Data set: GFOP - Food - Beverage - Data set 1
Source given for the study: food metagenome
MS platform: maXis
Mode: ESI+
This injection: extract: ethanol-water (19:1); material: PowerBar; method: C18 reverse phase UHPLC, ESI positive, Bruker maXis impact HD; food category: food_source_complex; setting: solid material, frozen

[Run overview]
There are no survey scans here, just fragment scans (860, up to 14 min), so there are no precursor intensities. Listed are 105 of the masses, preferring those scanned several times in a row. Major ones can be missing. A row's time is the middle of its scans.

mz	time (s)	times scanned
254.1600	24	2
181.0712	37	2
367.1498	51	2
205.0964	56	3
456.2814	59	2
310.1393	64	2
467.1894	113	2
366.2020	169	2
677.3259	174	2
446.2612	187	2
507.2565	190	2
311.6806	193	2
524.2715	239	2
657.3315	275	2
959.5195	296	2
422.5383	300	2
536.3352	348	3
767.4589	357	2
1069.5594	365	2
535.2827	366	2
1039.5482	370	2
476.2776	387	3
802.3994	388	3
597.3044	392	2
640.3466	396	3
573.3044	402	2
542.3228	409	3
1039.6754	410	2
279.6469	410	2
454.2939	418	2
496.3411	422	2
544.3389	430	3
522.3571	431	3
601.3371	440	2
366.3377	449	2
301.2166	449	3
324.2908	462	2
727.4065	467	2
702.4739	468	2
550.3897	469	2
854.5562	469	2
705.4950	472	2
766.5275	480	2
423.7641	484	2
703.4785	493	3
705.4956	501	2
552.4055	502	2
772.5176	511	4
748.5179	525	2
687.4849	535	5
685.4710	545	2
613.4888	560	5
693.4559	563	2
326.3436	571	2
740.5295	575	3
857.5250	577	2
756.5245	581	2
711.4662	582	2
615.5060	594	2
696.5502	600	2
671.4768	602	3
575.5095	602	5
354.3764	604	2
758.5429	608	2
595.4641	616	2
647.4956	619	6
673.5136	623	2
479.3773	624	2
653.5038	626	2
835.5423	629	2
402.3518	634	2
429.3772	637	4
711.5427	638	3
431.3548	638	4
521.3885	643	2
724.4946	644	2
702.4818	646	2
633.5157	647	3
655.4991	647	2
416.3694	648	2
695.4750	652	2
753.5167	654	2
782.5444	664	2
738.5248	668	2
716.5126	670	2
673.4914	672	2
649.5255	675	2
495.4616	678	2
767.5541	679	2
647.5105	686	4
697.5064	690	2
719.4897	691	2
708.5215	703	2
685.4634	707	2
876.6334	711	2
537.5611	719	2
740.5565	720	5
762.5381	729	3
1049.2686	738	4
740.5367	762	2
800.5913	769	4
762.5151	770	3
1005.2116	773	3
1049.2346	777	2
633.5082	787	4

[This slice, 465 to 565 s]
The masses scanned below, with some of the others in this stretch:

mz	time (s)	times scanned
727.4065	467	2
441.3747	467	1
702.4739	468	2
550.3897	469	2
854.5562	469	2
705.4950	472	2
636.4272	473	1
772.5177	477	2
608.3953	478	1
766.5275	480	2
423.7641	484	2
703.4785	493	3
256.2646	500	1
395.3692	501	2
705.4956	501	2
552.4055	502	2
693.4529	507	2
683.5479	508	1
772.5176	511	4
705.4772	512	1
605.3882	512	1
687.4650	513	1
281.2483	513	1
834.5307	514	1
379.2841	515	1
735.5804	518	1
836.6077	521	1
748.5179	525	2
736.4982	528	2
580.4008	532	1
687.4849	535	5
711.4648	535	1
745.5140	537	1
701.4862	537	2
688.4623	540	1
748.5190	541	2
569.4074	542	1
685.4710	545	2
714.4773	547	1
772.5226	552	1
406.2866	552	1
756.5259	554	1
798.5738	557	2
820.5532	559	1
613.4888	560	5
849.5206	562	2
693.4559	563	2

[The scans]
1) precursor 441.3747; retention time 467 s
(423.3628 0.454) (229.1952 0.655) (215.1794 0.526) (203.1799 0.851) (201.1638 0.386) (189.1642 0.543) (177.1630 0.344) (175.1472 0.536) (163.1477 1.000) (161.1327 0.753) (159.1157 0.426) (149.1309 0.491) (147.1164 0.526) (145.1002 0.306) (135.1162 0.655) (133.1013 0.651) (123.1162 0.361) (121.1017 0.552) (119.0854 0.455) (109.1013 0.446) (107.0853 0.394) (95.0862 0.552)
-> The ion is C30H49O2+. Likely class: Prenol lipids.
Fragment ions:
423.3628: C30H47O+ (loss of H2O)
229.1952: C17H25+
215.1794: C16H23+
203.1799: C15H23+
201.1638: C15H21+
189.1642: C14H21+
177.1630: C13H21+
175.1472: C13H19+
163.1477: C12H19+
161.1327: C12H17+
159.1157: C12H15+
149.1309: C11H17+
147.1164: C11H15+
145.1002: C11H13+
135.1162: C10H15+
133.1013: C10H13+
123.1162: C9H15+
121.1017: C9H13+
119.0854: C9H11+
109.1013: C8H13+
107.0853: C8H11+
95.0862: C7H11+

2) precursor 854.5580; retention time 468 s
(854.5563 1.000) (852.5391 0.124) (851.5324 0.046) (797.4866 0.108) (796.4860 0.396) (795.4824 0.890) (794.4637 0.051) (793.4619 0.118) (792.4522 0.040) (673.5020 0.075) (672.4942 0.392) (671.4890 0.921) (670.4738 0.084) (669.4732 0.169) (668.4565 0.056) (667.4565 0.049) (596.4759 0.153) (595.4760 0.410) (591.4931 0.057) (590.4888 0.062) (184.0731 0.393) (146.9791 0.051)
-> Tentative composition C44H82NNaO11P+. Another ion of the same compound would help confirm this.
Fragment ions:
854.5563: C44H82NNaO11P+ precursor
795.4824: C41H73NaO11P+ (loss of C3H9N)

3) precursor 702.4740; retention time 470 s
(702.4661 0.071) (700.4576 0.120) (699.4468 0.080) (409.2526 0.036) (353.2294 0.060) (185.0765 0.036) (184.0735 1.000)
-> Tentatively the lipid PS O-31:3 (C37H68NO9P, [M+H]+).

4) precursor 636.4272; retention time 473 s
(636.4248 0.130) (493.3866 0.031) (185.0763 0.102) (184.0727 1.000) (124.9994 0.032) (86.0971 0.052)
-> Ion C32H63NO9P+, likely [M+H]+ of C32H62NO9P; structure open. Likely class: Glycerophospholipids.
Fragment ions:
636.4248: C32H63NO9P+ precursor
184.0727: C5H15NO4P+
86.0971: C5H12N+

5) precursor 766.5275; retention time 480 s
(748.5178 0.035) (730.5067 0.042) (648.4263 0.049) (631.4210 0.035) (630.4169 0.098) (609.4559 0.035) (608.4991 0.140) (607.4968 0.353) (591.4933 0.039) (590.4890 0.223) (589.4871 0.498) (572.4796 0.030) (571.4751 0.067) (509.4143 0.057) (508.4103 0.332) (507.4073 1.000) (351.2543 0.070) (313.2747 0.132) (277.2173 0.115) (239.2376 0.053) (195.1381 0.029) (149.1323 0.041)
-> Tentatively the lipid PE 34:1;O3 (C39H76NO11P, [M+H]+).
Fragment ions:
607.4968: C37H67O6+
589.4871: C37H65O5+
571.4751: C37H63O4+
507.4073: C31H55O5+
351.2543: C21H35O4+
313.2747: C19H37O3+
277.2173: C18H29O2+
239.2376: C16H31O+
149.1323: C11H17+

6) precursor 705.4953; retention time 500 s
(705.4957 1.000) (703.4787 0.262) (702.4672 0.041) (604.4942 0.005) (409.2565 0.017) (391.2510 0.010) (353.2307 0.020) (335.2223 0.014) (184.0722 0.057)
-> Ion C39H70NaO9+, likely [M+Na]+ of C39H70O9; structure open.

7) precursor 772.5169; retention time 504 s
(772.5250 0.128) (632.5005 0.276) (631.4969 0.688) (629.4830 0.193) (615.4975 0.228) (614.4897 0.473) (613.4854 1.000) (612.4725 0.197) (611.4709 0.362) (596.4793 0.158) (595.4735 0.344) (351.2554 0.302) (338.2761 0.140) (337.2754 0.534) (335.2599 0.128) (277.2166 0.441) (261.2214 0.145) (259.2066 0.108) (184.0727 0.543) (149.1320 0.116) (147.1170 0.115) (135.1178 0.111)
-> Tentative composition C41H75NO10P+. Likely class: Glycerophospholipids. This scan alone may not settle the call.
Fragment ions:
631.4969: C39H67O6+
615.4975: C39H67O5+
277.2166: C18H29O2+
261.2214: C18H29O+
259.2066: C18H27O+
184.0727: C5H15NO4P+
149.1320: C11H17+
147.1170: C11H15+
135.1178: C10H15+

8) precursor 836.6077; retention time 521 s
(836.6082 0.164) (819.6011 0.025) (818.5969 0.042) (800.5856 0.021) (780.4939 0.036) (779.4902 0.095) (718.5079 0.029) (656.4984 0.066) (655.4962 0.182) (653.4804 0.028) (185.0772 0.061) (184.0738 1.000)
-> Tentatively the lipid PC 36:1;O3 (C44H86NO11P, [M+H]+). This scan alone may not settle the call.
Fragment ions:
836.6082: C44H87NO11P+ precursor
818.5969: C44H85NO10P+ (loss of H2O)

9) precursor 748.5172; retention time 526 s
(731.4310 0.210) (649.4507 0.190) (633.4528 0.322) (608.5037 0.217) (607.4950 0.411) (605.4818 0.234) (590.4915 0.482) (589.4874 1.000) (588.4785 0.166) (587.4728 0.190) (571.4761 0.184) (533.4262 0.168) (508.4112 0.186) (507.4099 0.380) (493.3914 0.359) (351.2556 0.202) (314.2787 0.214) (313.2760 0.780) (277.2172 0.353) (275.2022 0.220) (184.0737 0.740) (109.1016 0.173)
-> Tentative composition C39H75NO10P+. This scan alone may not settle the call.
Fragment ions:
607.4950: C37H67O6+
571.4761: C37H63O4+
493.3914: C30H53O5+
277.2172: C18H29O2+
275.2022: C18H27O2+
109.1016: C8H13+

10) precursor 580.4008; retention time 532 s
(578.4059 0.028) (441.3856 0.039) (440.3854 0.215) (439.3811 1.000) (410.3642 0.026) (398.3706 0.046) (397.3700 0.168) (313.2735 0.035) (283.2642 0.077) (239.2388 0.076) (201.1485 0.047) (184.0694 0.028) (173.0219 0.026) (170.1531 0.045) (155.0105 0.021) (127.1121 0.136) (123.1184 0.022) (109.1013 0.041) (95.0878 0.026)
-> Ion C29H59NO8P+, likely [M+H]+ of C29H58NO8P; structure open. Likely class: Glycerophospholipids.
Fragment ions:
439.3811: C27H51O4+
283.2642: C18H35O2+
239.2388: C16H31O+
201.1485: C11H21O3+
170.1531: C10H20NO+
127.1121: C8H15O+
109.1013: C8H13+

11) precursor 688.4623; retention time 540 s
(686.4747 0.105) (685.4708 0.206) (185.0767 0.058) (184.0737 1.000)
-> Tentatively the lipid PS 30:1 (C36H68NO10P, [M+H-H2O]+).

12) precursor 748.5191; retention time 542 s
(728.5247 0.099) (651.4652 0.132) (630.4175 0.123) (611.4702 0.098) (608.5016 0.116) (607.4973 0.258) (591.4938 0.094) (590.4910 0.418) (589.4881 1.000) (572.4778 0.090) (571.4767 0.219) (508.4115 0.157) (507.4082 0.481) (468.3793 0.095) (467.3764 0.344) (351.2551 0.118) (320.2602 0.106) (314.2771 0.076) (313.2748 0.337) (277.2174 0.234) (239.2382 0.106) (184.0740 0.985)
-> Tentative composition C39H75NO10P+.
Fragment ions:
651.4652: C34H68O9P+ (loss of C5H7NO)
607.4973: C37H67O6+
571.4767: C37H63O4+
507.4082: C31H55O5+
467.3764: C28H51O5+
320.2602: C20H34NO2+
313.2748: C19H37O3+
277.2174: C18H29O2+
239.2382: C16H31O+

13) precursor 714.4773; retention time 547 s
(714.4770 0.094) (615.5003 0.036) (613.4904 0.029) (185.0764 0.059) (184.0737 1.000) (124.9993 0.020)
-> Tentative composition C38H69NO9P+. Likely class: Glycerophospholipids.

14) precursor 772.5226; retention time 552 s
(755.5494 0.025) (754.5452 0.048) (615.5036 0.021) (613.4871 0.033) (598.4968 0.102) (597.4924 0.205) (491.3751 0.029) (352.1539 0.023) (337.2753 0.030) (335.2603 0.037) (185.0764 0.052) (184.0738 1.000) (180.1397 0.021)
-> Ion C41H75NO10P+, likely [M+H]+ of C41H74NO10P; structure open.

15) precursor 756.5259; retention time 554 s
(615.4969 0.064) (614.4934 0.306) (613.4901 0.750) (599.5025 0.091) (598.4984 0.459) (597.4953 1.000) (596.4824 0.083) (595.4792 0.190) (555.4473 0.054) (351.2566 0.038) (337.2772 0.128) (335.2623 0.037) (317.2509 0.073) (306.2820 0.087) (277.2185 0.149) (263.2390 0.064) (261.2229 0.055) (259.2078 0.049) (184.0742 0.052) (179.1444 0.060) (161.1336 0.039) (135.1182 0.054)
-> Probably PE 36:4;O, C41H74NO9P, as [M+H]+.
Fragment ions:
597.4953: C36H70O4P+
306.2820: C20H36NO+
277.2185: C18H29O2+
263.2390: C18H31O+
261.2229: C18H29O+
259.2078: C18H27O+
179.1444: C12H19O+
135.1182: C10H15+

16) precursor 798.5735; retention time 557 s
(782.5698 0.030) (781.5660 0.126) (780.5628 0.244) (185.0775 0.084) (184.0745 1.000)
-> Lipid PC 36:4;O (C44H80NO9P, [M+H]+); chains and positions are not fixed.

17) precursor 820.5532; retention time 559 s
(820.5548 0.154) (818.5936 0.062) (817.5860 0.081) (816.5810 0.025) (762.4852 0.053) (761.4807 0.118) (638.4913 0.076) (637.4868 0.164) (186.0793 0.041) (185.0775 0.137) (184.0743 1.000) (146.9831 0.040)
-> Comes out with scan 16, and together they fit one molecule, C44H80NO9P, as [M+H]+ there and [M+Na]+ here. The ion is then C44H80NNaO9P+.

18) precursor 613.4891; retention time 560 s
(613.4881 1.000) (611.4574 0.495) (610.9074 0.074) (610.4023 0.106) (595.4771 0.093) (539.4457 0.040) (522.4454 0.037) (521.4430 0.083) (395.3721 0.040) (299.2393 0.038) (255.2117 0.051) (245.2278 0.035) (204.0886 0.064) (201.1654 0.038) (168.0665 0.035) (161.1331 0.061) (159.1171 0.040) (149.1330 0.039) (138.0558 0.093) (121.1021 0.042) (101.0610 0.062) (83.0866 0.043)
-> Tentative composition C39H65O5+. This scan alone may not settle the call.

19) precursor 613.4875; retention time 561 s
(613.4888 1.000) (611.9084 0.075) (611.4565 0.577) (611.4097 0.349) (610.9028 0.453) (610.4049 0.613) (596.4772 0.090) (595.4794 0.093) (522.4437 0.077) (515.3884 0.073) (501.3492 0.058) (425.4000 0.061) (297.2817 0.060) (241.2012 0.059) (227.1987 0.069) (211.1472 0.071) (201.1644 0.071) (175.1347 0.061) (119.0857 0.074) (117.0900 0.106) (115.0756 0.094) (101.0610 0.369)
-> The ion is C39H65O5+. This scan alone may not settle the call. Some main peaks are unassigned, so the spectrum may be mixed.

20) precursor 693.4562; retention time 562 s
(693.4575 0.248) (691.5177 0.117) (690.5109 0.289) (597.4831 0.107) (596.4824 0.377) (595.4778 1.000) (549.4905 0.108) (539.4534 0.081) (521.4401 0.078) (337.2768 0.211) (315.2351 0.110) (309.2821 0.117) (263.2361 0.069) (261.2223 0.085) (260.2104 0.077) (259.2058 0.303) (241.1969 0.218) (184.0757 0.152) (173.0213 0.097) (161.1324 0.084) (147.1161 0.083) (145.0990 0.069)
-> Tentative composition C37H66NaO10+. This scan alone may not settle the call. Some main peaks are unassigned, so the spectrum may be mixed.

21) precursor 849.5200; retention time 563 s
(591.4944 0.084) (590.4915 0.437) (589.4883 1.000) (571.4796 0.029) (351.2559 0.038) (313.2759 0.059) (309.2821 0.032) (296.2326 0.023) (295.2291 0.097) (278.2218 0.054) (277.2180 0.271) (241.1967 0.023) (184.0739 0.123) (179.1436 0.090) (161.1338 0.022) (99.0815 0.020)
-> Ion C43H78O14P+, likely [M+H]+ of C43H77O14P; structure open. Likely class: Glycerophospholipids.
Fragment ions:
313.2759: C19H37O3+
295.2291: C18H31O3+
277.2180: C18H29O2+
179.1436: C12H19O+

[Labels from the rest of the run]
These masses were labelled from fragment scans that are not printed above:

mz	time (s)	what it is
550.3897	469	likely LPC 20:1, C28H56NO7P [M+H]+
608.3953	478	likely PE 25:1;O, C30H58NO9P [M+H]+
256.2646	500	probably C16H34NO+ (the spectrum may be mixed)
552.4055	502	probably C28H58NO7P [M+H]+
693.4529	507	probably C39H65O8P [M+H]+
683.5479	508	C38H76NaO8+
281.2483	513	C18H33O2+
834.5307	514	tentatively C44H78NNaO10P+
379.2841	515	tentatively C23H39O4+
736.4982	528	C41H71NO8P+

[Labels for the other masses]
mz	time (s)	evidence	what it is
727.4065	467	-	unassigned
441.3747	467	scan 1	C30H49O2+
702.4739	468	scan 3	tentatively PS O-31:3, C37H68NO9P [M+H]+
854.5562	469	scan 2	tentatively C44H82NNaO11P+
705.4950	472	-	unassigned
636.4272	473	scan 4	probably C32H62NO9P [M+H]+
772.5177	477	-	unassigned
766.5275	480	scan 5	tentatively PE 34:1;O3, C39H76NO11P [M+H]+
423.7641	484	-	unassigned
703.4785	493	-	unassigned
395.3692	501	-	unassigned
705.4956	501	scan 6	probably C39H70O9 [M+Na]+
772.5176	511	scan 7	tentatively C41H75NO10P+
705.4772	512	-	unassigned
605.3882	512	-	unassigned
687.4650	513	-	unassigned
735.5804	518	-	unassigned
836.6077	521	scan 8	tentatively PC 36:1;O3, C44H86NO11P [M+H]+
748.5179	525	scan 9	tentatively C39H75NO10P+
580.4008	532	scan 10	probably C29H58NO8P [M+H]+
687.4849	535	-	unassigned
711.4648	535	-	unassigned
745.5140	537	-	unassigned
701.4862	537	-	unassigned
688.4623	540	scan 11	tentatively PS 30:1, C36H68NO10P [M+H-H2O]+
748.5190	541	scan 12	tentatively C39H75NO10P+
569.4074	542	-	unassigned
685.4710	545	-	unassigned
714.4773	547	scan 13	tentatively C38H69NO9P+
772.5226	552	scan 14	probably C41H74NO10P [M+H]+
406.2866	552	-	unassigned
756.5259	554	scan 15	likely PE 36:4;O, C41H74NO9P [M+H]+
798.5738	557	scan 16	PC 36:4;O, C44H80NO9P [M+H]+
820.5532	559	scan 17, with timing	probably [M+Na]+ of the molecule that gives 798.5738 (PC 36:4;O)
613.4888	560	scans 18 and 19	tentatively C39H65O5+
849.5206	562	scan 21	probably C43H77O14P [M+H]+
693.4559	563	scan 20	tentatively C37H66NaO10+ (the spectrum may be mixed)

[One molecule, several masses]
- At 557 s, 2 masses probably come from one molecule, PC 36:4;O (C44H80NO9P): 798.5738 [M+H]+ and 820.5532 [M+Na]+.